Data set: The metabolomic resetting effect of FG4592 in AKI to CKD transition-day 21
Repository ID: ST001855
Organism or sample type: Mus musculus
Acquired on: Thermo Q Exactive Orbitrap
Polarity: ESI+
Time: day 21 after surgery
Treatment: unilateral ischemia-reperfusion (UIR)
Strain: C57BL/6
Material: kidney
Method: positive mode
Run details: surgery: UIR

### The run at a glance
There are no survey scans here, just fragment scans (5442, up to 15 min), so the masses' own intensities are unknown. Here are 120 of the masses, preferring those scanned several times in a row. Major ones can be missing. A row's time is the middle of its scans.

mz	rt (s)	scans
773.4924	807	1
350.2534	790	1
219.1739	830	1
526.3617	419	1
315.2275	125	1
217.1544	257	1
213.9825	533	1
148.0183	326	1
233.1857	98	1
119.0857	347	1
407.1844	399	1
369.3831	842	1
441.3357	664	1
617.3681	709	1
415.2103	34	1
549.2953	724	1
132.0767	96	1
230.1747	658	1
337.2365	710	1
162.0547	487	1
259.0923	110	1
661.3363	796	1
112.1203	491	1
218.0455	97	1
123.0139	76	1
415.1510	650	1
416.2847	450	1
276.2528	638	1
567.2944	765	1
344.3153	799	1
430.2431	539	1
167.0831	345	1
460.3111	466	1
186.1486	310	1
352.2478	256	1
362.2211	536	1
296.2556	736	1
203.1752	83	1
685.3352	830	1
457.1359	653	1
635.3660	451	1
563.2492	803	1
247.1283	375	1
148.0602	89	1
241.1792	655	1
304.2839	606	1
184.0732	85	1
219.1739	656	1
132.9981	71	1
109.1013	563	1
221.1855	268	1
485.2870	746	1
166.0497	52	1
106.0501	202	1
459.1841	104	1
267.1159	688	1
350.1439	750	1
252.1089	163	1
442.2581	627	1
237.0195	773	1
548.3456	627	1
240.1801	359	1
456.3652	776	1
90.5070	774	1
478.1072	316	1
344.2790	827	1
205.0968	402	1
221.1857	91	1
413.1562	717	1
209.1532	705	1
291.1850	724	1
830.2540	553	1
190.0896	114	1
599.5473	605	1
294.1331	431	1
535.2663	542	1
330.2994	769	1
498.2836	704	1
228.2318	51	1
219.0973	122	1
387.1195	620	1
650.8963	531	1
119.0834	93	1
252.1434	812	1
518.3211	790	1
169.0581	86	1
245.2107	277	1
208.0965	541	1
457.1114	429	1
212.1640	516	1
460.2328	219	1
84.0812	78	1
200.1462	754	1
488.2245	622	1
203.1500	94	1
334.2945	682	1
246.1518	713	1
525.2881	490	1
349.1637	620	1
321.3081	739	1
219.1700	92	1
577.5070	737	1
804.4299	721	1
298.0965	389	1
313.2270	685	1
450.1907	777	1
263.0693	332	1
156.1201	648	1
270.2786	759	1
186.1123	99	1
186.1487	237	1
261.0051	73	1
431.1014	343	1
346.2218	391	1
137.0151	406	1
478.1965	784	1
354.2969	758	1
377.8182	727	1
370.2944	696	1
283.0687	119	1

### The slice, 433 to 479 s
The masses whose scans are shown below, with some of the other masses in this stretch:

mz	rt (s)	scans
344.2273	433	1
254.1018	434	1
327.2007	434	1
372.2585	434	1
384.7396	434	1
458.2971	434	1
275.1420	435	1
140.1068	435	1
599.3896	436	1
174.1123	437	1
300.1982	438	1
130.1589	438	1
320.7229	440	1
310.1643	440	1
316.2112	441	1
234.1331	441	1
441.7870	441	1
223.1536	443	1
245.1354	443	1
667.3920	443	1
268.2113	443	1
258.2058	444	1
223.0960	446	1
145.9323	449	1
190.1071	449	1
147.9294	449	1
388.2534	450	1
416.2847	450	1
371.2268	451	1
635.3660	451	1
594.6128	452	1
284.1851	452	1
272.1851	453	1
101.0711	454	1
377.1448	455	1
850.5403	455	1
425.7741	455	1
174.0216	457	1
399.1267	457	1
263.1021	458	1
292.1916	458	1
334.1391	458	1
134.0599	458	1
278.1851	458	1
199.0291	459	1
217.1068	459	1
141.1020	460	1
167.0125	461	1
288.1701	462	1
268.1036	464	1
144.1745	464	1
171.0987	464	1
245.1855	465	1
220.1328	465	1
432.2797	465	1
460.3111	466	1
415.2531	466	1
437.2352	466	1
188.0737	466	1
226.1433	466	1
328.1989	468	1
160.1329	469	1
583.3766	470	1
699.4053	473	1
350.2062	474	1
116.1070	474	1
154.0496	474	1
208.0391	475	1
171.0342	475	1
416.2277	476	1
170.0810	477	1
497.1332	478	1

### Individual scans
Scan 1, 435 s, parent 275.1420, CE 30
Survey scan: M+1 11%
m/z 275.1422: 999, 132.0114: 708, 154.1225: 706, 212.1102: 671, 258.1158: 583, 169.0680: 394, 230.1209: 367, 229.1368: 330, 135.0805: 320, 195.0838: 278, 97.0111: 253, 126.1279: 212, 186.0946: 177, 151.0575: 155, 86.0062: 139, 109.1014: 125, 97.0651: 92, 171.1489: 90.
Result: Ion C12H23N2O3S+, likely [M+H]+ of C12H22N2O3S; structure open. Likely class: Carboxylic acids and derivatives.
Candidates for C12H22N2O3S [M+H]+, with the chance of each: NC(=O)CCCCCCCC1NC(C(=O)O)CS1 (in silico): 0.13 | none of these: 0.87
Peaks: m/z 275.1422 precursor | m/z 258.1158 C12H20NO3S+ (loss of NH3) | m/z 230.1209 C11H20NO2S+ (loss of CH3NO) | m/z 229.1368 C11H21N2OS+ (loss of CH2O2) | m/z 212.1102 C11H18NOS+ (loss of CH5NO2) | m/z 195.0838 C11H15OS+ | m/z 186.0946 C9H16NOS+ (loss of C3H7NO2) | m/z 171.1489 C9H19N2O+ | m/z 169.0680 C9H13OS+ | m/z 154.1225 C9H16NO+ | m/z 151.0575 C9H11S+ | m/z 135.0805 C9H11O+ | m/z 132.0114 C4H6NO2S+ | m/z 126.1279 C8H16N+ | m/z 109.1014 C8H13+ | m/z 97.0651 C6H9O+ | m/z 97.0111 C5H5S+ | m/z 86.0062 C3H4NS+

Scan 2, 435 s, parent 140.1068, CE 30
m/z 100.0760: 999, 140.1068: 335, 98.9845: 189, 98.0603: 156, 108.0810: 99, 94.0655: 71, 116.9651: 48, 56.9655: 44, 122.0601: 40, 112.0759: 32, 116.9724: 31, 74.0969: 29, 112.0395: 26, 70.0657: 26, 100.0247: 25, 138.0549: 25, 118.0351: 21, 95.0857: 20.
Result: The ion is C8H14NO+.
Peaks: m/z 140.1068 precursor | m/z 108.0810 C7H10N+ (loss of CH4O) | m/z 100.0760 C5H10NO+ (loss of C3H4) | m/z 98.0603 C5H8NO+ (loss of C3H6) | m/z 94.0655 C6H8N+ (loss of C2H6O)

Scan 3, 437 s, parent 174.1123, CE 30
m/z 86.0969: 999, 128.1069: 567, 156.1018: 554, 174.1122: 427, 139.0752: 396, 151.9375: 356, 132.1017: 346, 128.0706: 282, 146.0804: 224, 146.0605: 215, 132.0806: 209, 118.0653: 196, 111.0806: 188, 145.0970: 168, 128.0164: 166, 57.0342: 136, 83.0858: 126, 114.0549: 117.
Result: The ion is C8H16NO3+. Likely class: Carboxylic acids and derivatives.
Candidates for C8H15NO3 [M+H]+, with the chance of each: N-acetyl-l-leucine, CC(=O)NC(CC(C)C)C(=O)O: 0.26 | N-Acetyl-allo-isoleucine, CCC(C)C(NC(C)=O)C(=O)O: 0.07 | none of these: 0.67
Peaks: m/z 174.1122 precursor | m/z 156.1018 C8H14NO2+ (loss of H2O) | m/z 139.0752 C8H11O2+ (loss of H2O + NH3) | m/z 132.1017 C6H14NO2+ (loss of C2H2O) | m/z 128.1069 C7H14NO+ (loss of CH2O2) | m/z 128.0706 C6H10NO2+ (loss of C2H6O) | m/z 114.0549 C5H8NO2+ (loss of C3H8O) | m/z 111.0806 C7H11O+ (loss of CH5NO2) | m/z 86.0969 C5H12N+ (loss of C3H4O3) | m/z 83.0858 C6H11+ (loss of C2H5NO3) | m/z 57.0342 C3H5O+

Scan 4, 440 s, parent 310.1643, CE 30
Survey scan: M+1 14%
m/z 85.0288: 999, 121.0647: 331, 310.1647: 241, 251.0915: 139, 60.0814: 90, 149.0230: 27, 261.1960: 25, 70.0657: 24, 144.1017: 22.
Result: The ion is C16H24NO5+. Likely class: Fatty Acyls.
Peaks: m/z 310.1647 precursor | m/z 251.0915 C13H15O5+ (loss of C3H9N) | m/z 121.0647 C8H9O+ | m/z 85.0288 C4H5O2+ | m/z 60.0814 C3H10N+

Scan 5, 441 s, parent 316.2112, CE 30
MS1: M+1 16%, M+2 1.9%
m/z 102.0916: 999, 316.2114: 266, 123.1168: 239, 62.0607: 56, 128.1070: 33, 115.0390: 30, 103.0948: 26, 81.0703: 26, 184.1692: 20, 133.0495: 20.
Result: The ion is C16H30NO5+. Likely class: Fatty Acyls.
Peaks: m/z 316.2114 precursor | m/z 123.1168 C9H15+ | m/z 102.0916 C5H12NO+ | m/z 62.0607 C2H8NO+

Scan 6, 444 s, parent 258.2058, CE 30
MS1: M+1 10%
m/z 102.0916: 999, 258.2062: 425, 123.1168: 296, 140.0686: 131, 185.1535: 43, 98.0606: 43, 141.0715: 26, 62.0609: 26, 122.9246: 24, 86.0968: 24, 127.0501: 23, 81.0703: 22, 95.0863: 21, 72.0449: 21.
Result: Ion C14H28NO3+, likely [M+H]+ of C14H27NO3; structure open.
Candidates for C14H27NO3 [M+H]+, with the chance of each: CCC(=O)OC1CC(C)(C)N(CCO)C(C)(C)C1 (in silico): 0.06 | CCOC(=O)C1CC(C)(C)N(CCO)C(C)(C)C1: 0.06 | none of these: 0.88
Peaks: m/z 258.2062 precursor | m/z 185.1535 C11H21O2+ (loss of C3H7NO) | m/z 123.1168 C9H15+ | m/z 102.0916 C5H12NO+ | m/z 98.0606 C5H8NO+

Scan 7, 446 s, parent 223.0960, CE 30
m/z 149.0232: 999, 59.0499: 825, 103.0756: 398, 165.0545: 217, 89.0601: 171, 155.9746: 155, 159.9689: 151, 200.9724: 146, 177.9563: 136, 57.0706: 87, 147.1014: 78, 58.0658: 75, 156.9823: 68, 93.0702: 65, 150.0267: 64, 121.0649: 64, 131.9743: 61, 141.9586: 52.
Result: Ion C12H15O4+, likely [M+H]+ of C12H14O4; structure open.
Peaks: m/z 165.0545 C9H9O3+ (loss of C3H6O) | m/z 149.0232 C8H5O3+ (loss of C4H10O) | m/z 121.0649 C8H9O+ | m/z 103.0756 C5H11O2+ | m/z 93.0702 C7H9+ | m/z 89.0601 C4H9O2+ | m/z 59.0499 C3H7O+ | m/z 57.0706 C4H9+

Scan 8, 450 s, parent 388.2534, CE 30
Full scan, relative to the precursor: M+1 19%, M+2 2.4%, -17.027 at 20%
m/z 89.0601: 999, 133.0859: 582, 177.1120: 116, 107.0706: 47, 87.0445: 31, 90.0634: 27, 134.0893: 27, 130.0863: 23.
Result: Octaethylene glycol, OCCOCCOCCOCCOCCOCCOCCOCCO; C16H34O9, [M+NH4]+. No standard was run. Likely class: Organooxygen compounds.
Candidates for C16H34O9 [M+NH4]+, with the chance of each: Octaethylene glycol, OCCOCCOCCOCCOCCOCCOCCOCCO: 0.91 | none of these: 0.09
Peaks: m/z 177.1120 C8H17O4+ | m/z 133.0859 C6H13O3+ | m/z 107.0706 C4H11O3+ | m/z 89.0601 C4H9O2+

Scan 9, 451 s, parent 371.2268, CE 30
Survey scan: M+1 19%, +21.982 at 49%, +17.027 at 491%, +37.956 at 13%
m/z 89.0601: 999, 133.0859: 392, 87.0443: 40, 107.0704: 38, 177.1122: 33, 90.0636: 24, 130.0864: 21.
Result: Appears at about the same time as scan 8, and the two masses fit one molecule, C16H34O9, as [M+NH4]+ there and [M+H]+ here. Octaethylene glycol, OCCOCCOCCOCCOCCOCCOCCOCCO; C16H34O9, [M+H]+. No standard was run. Likely class: Organooxygen compounds.
Candidates for C16H34O9 [M+H]+, with the chance of each: Octaethylene glycol, OCCOCCOCCOCCOCCOCCOCCOCCO: 0.92 | none of these: 0.08
Peaks: m/z 133.0859 C6H13O3+ | m/z 89.0601 C4H9O2+

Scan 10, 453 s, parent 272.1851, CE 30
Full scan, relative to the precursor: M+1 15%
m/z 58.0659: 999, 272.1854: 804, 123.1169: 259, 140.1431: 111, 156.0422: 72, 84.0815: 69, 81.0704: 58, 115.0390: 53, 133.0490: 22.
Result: Ion C14H26NO4+, likely [M+H]+ of C14H25NO4; structure open.
Candidates for C14H25NO4 [M+H]+, with the chance of each: COC(=O)CCC(=O)OC1CC(C)(C)NC(C)(C)C1: 0.25 | CC1(C)CC(OC(=O)CCCC(=O)O)CC(C)(C)N1: 0.23 | CC(CC(=O)OC1CC(C)(C)NC(C)(C)C1)C(=O)O: 0.04 | none of these: 0.48
Peaks: m/z 272.1854 precursor | m/z 140.1431 C9H18N+ | m/z 123.1169 C9H15+ | m/z 115.0390 C5H7O3+ | m/z 84.0815 C5H10N+ | m/z 81.0704 C6H9+ | m/z 58.0659 C3H8N+

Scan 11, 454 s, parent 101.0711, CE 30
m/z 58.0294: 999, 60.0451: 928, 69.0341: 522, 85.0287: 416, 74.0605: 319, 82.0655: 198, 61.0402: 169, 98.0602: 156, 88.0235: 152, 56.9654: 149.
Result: The ion is C4H9N2O+.
Peaks: m/z 74.0605 C3H8NO+ (loss of HCN) | m/z 60.0451 C2H6NO+ (loss of C2H3N) | m/z 58.0294 C2H4NO+ (loss of C2H5N)

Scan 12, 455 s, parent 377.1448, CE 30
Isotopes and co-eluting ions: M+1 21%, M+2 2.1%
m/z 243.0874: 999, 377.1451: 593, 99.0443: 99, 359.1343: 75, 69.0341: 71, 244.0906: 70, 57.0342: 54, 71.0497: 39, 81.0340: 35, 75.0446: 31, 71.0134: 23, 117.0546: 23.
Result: Riboflavin, C17H20N4O6, [M+H]+, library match (level 2). SMILES c1c(C)c(C)cc2c1nc1c(=O)[nH]c(=O)nc-1n2CC(O)C(O)C(O)CO.
Peaks: m/z 377.1451 precursor | m/z 117.0546 C5H9O3+ | m/z 99.0443 C5H7O2+ | m/z 81.0340 C5H5O+ | m/z 75.0446 C3H7O2+ | m/z 71.0497 C4H7O+ | m/z 71.0134 C3H3O2+ | m/z 69.0341 C4H5O+ | m/z 57.0342 C3H5O+

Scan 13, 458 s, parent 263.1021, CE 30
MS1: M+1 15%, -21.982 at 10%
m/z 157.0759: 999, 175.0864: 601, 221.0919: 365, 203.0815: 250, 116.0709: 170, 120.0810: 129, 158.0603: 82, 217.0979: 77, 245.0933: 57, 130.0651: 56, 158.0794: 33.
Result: Ion C13H15N2O4+, likely [M+H]+ of C13H14N2O4; structure open.
Candidates for C13H14N2O4 [M+H]+, with the chance of each: CC(=O)N1C(C(=O)O)CC2(O)c3ccccc3NC12: 0.40 | 2-acetamido-3-(2-oxo-1,3-dihydroindol-3-yl)propanoic acid, CC(=O)NC(CC1C(=O)Nc2ccccc21)C(=O)O: 0.16 | none of these: 0.44
Peaks: m/z 245.0933 C13H13N2O3+ (loss of H2O) | m/z 221.0919 C11H13N2O3+ (loss of C2H2O) | m/z 217.0979 C12H13N2O2+ (loss of CH2O2) | m/z 203.0815 C11H11N2O2+ (loss of C2H4O2) | m/z 175.0864 C10H11N2O+ (loss of C3H4O3) | m/z 158.0603 C10H8NO+ | m/z 157.0759 C10H9N2+ | m/z 130.0651 C9H8N+ | m/z 120.0810 C8H10N+ | m/z 116.0709 C5H10NO2+

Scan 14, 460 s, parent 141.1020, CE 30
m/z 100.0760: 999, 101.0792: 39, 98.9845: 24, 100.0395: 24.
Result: The ion is C7H13N2O+.
Peaks: m/z 100.0760 C5H10NO+ (loss of C2H3N)

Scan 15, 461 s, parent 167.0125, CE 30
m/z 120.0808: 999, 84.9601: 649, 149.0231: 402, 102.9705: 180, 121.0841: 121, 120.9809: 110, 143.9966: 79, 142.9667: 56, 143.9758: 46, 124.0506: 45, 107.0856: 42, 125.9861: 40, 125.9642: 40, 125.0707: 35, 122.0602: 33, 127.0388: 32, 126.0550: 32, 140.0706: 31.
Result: No confident formula. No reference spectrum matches. The spectrum may be mixed.

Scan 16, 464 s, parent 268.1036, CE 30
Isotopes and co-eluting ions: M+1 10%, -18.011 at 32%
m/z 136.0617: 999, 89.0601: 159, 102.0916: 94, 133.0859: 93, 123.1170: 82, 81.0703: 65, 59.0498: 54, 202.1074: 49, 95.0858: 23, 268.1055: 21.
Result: Tentatively Adenosine, Nc1ncnc2c1ncn2C1OC(CO)C(O)C1O or a related isomer (C10H13N5O4, [M+H]+).
Candidates for C10H13N5O4 [M+H]+, with the chance of each: Adenosine, Nc1ncnc2c1ncn2C1OC(CO)C(O)C1O: 0.33 | 4-(6-aminopurin-9-yl)-2-(hydroxymethyl)oxolane-3,4-diol, Nc1ncnc2c1ncn2C1(O)COC(CO)C1O: 0.04 | none of these: 0.63
Peaks: m/z 268.1055 precursor | m/z 136.0617 C5H6N5+ | m/z 89.0601 C4H9O2+ | m/z 81.0703 C6H9+ | m/z 59.0498 C3H7O+

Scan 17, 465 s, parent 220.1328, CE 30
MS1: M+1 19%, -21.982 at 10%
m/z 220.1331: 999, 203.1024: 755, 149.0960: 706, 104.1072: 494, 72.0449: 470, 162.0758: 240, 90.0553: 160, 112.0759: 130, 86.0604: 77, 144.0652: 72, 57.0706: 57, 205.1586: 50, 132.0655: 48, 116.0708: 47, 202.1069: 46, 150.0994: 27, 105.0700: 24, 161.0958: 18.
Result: Tentative composition C13H18NO2+.
Peaks: m/z 220.1331 precursor | m/z 149.0960 C10H13O+ (loss of C3H5NO) | m/z 116.0708 C5H10NO2+ | m/z 112.0759 C6H10NO+ | m/z 104.1072 C5H14NO+ | m/z 90.0553 C3H8NO2+ | m/z 86.0604 C4H8NO+ | m/z 72.0449 C3H6NO+ | m/z 57.0706 C4H9+

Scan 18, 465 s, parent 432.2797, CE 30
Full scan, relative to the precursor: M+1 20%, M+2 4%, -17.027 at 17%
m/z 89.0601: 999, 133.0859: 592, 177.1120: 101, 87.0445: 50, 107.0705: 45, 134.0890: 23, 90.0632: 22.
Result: [M+NH4]+ of C18H38O10, probably Nonaethylene glycol, OCCOCCOCCOCCOCCOCCOCCOCCOCCO.
Candidates for C18H38O10 [M+NH4]+, with the chance of each: Nonaethylene glycol, OCCOCCOCCOCCOCCOCCOCCOCCOCCO: 0.87 | none of these: 0.13
Peaks: m/z 177.1120 C8H17O4+ | m/z 133.0859 C6H13O3+ | m/z 107.0705 C4H11O3+ | m/z 89.0601 C4H9O2+ | m/z 87.0445 C4H7O2+

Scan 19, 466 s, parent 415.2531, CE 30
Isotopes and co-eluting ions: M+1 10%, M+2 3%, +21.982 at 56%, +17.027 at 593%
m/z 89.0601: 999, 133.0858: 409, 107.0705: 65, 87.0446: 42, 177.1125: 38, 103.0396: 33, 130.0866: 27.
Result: Appears at about the same time as scan 18, and together they fit one molecule, C18H38O10, as [M+NH4]+ there and [M+H]+ here. C18H38O10, [M+H]+: Nonaethylene glycol or an isomer (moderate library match). OCCOCCOCCOCCOCCOCCOCCOCCOCCO.
Peaks: m/z 177.1125 C8H17O4+ | m/z 133.0858 C6H13O3+ | m/z 107.0705 C4H11O3+ | m/z 89.0601 C4H9O2+ | m/z 87.0446 C4H7O2+

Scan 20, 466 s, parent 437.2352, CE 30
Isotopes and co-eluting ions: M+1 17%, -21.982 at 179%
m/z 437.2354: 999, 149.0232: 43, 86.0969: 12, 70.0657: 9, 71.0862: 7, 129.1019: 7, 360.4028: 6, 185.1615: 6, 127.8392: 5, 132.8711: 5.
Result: Elutes with scan 18, and the two masses fit one molecule, C18H38O10, as [M+NH4]+ there and [M+Na]+ here. From this scan alone: Fragments with one fitting formula: 149.0232 C8H5O3+, 86.0969 C5H12N+, 70.0657 C4H8N+. No confident formula. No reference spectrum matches.

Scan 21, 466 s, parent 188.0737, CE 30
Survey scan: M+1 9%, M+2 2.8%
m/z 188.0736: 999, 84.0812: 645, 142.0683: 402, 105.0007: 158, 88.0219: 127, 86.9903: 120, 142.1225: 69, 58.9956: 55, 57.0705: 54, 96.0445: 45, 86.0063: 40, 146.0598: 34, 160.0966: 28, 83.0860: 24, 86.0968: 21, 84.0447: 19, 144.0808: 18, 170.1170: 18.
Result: The ion is C8H14NO2S+. Likely class: Carboxylic acids and derivatives.
Peaks: m/z 188.0736 precursor | m/z 142.0683 C7H12NS+ (loss of CH2O2) | m/z 105.0007 C3H5O2S+ (loss of C5H9N) | m/z 96.0445 C5H6NO+ (loss of C3H8OS) | m/z 88.0219 C3H6NS+ | m/z 86.9903 C3H3OS+ | m/z 86.0063 C3H4NS+ | m/z 84.0812 C5H10N+ | m/z 58.9956 C2H3S+ | m/z 57.0705 C4H9+

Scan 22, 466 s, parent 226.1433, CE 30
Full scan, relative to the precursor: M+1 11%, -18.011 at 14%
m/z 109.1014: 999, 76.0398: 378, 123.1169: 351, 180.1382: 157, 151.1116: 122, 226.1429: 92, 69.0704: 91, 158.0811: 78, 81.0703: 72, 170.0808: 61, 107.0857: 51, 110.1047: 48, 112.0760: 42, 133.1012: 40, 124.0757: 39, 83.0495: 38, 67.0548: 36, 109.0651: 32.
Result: The ion is C12H20NO3+. Likely class: Carboxylic acids and derivatives.
Peaks: m/z 226.1429 precursor | m/z 180.1382 C11H18NO+ (loss of CH2O2) | m/z 170.0808 C8H12NO3+ (loss of C4H8) | m/z 158.0811 C7H12NO3+ (loss of C5H8) | m/z 151.1116 C10H15O+ (loss of C2H5NO2) | m/z 123.1169 C9H15+ | m/z 112.0760 C6H10NO+ | m/z 109.1014 C8H13+ | m/z 107.0857 C8H11+ | m/z 81.0703 C6H9+ | m/z 76.0398 C2H6NO2+ | m/z 69.0704 C5H9+

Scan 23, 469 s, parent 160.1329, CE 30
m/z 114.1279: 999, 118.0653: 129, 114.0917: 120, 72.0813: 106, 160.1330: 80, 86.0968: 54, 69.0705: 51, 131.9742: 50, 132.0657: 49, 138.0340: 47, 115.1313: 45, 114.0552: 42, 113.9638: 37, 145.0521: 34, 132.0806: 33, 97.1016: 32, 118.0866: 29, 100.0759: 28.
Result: The ion is C8H18NO2+. Likely class: Carboxylic acids and derivatives.
Peaks: m/z 160.1330 precursor | m/z 114.1279 C7H16N+ (loss of CH2O2) | m/z 114.0917 C6H12NO+ (loss of C2H6O) | m/z 86.0968 C5H12N+ (loss of C3H6O2) | m/z 72.0813 C4H10N+ (loss of C4H8O2) | m/z 69.0705 C5H9+ (loss of C3H9NO2)

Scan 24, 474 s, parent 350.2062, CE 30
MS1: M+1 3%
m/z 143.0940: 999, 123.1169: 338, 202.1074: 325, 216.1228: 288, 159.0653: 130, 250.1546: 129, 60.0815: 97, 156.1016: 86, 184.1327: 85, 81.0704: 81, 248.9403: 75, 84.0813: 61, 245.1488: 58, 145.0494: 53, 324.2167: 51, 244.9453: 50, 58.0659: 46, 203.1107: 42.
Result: Fragments with one fitting formula: 159.0653 C7H11O4+, 123.1169 C9H15+, 84.0813 C5H10N+, 81.0704 C6H9+. Tentative formulas, best first: C18H28N3O4+, score 0.12. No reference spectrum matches.

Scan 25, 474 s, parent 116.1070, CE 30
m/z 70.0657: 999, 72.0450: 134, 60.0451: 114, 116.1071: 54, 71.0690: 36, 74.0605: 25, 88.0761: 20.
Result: The ion is C6H14NO+.
Peaks: m/z 116.1071 precursor | m/z 72.0450 C3H6NO+ (loss of C3H8) | m/z 70.0657 C4H8N+ (loss of C2H6O) | m/z 60.0451 C2H6NO+ (loss of C4H8)

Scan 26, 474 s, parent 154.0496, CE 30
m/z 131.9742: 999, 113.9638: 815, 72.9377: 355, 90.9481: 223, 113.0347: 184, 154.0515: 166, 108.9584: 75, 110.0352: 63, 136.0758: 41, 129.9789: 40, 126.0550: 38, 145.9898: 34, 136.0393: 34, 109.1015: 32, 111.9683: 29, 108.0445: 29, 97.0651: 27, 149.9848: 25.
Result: Likely inorganic or metal-containing ion. The spectrum may be mixed.

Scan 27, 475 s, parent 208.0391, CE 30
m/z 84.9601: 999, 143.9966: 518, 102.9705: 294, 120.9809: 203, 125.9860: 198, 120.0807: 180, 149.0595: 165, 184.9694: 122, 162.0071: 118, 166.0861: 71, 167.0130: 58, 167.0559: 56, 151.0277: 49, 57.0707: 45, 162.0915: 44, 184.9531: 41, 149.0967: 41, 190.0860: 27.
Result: Probably not a sample metabolite as such: calcium adduct ion, CaC7H10N3O2+. The spectrum may be mixed.

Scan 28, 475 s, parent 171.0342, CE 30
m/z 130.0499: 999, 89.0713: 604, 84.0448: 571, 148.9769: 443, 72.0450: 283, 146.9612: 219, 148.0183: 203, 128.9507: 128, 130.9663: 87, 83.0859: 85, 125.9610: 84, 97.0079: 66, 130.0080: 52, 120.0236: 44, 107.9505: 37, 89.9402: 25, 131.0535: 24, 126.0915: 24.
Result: Fragments with one fitting formula: 84.0448 C4H6NO+. No confident formula. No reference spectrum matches. The spectrum may be mixed.

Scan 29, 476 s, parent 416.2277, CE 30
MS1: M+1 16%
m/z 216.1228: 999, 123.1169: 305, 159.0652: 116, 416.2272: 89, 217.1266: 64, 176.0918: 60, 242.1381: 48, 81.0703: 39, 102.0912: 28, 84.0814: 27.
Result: Ion C20H34NO8+, likely [M+H]+ of C20H33NO8; structure open.
Candidates for C20H33NO8 [M+H]+, with the chance of each: COC(=O)CCC(=O)OCCN1C(C)(C)CC(OC(=O)CCC(=O)O)CC1(C)C (in silico): 0.13 | none of these: 0.87
Peaks: m/z 416.2272 precursor | m/z 216.1228 C10H18NO4+ | m/z 176.0918 C7H14NO4+ | m/z 159.0652 C7H11O4+ | m/z 123.1169 C9H15+

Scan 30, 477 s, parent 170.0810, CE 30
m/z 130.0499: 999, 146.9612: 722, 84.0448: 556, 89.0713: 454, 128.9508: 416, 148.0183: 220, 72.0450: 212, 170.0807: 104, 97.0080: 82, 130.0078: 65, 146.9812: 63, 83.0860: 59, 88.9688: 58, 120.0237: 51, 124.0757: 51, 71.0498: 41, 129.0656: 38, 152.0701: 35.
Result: The ion is C8H12NO3+. Another ion of the same compound would help confirm this. The spectrum may be mixed.

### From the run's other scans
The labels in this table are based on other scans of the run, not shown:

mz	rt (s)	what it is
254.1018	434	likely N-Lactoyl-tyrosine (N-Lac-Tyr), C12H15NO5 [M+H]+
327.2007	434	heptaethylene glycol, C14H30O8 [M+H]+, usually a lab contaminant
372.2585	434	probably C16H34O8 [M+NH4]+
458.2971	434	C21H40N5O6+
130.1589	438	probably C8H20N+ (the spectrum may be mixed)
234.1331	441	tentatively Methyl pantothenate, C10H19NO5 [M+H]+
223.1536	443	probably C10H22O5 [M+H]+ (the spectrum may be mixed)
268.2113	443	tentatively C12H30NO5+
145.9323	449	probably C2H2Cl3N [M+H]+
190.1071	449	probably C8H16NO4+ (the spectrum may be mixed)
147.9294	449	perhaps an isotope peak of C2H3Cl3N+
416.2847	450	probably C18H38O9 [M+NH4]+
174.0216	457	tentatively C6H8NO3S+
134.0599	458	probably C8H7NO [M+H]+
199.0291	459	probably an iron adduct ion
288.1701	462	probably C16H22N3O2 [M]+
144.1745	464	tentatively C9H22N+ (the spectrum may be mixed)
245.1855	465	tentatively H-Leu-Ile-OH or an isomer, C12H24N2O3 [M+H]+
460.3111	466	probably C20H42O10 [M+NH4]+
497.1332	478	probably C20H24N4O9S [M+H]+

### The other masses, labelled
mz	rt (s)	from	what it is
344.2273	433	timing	probably [M+NH4]+ of the molecule that gives 327.2007 (heptaethylene glycol), usually a lab contaminant
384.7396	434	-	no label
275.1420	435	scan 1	probably C12H22N2O3S [M+H]+
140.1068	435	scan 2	C8H14NO+
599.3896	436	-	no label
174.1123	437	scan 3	C8H16NO3+
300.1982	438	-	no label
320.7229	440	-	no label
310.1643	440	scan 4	C16H24NO5+
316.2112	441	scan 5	C16H30NO5+
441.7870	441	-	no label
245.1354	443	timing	probably [M+Na]+ of the molecule that gives 223.1536 (C10H22O5)
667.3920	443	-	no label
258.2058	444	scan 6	probably C14H27NO3 [M+H]+
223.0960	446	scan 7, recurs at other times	probably C12H14O4 [M+H]+ (perhaps background, or a peak's tail)
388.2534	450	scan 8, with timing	probably [M+NH4]+ of the molecule that gives 371.2268 (Octaethylene glycol), usually a lab contaminant
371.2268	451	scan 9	Octaethylene glycol, C16H34O9 [M+H]+, usually a lab contaminant
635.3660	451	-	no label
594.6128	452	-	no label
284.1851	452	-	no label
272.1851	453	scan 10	probably C14H25NO4 [M+H]+
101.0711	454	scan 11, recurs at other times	C4H9N2O+ (perhaps background, or a peak's tail)
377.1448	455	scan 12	putatively Riboflavin, C17H20N4O6 [M+H]+
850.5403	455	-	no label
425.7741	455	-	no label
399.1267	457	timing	probably [M+Na]+ of the molecule that gives 377.1448 (putatively Riboflavin)
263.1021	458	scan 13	probably C13H14N2O4 [M+H]+
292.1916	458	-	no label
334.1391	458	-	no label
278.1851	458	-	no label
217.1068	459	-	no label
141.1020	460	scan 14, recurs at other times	C7H13N2O+ (perhaps background, or a peak's tail)
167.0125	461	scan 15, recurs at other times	no label (perhaps background, or a peak's tail)
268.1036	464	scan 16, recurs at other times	tentatively Adenosine or an isomer, C10H13N5O4 [M+H]+ (perhaps background, or a peak's tail)
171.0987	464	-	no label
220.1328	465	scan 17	tentatively C13H18NO2+
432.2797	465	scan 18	likely Nonaethylene glycol, C18H38O10 [M+NH4]+, usually a lab contaminant
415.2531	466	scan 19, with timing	probably [M+H]+ of the molecule that gives 432.2797 (likely Nonaethylene glycol), usually a lab contaminant
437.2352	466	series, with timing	probably [M+Na]+ of the molecule that gives 432.2797 (likely Nonaethylene glycol), usually a lab contaminant
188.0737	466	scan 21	C8H14NO2S+
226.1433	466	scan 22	C12H20NO3+
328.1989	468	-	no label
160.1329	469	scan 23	C8H18NO2+
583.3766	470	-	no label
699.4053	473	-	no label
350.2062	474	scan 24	no label
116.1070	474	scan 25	C6H14NO+
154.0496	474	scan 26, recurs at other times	probably an inorganic or metal-containing ion (perhaps background, or a peak's tail)
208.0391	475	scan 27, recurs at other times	probably a calcium adduct ion (perhaps background, or a peak's tail)
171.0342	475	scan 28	no label
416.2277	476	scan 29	probably C20H33NO8 [M+H]+
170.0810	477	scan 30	probably C8H12NO3+ (the spectrum may be mixed)

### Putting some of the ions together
- At 434 s, 2 masses probably come from one molecule, heptaethylene glycol (C14H30O8), usually a lab contaminant: 327.2007 [M+H]+ and 344.2273 [M+NH4]+.
- At 443 s, 2 masses probably come from one molecule, C10H22O5: 223.1536 [M+H]+ and 245.1354 [M+Na]+.
- At 451 s, 2 masses probably come from one molecule, Octaethylene glycol (C16H34O9), usually a lab contaminant: 371.2268 [M+H]+ and 388.2534 [M+NH4]+.
- At 455 s, 2 masses probably come from one molecule, putatively Riboflavin (C17H20N4O6): 377.1448 [M+H]+ and 399.1267 [M+Na]+.
- At 465 s, 3 masses probably come from one molecule, likely Nonaethylene glycol (C18H38O10), usually a lab contaminant: 432.2797 [M+NH4]+, 415.2531 [M+H]+ and 437.2352 [M+Na]+.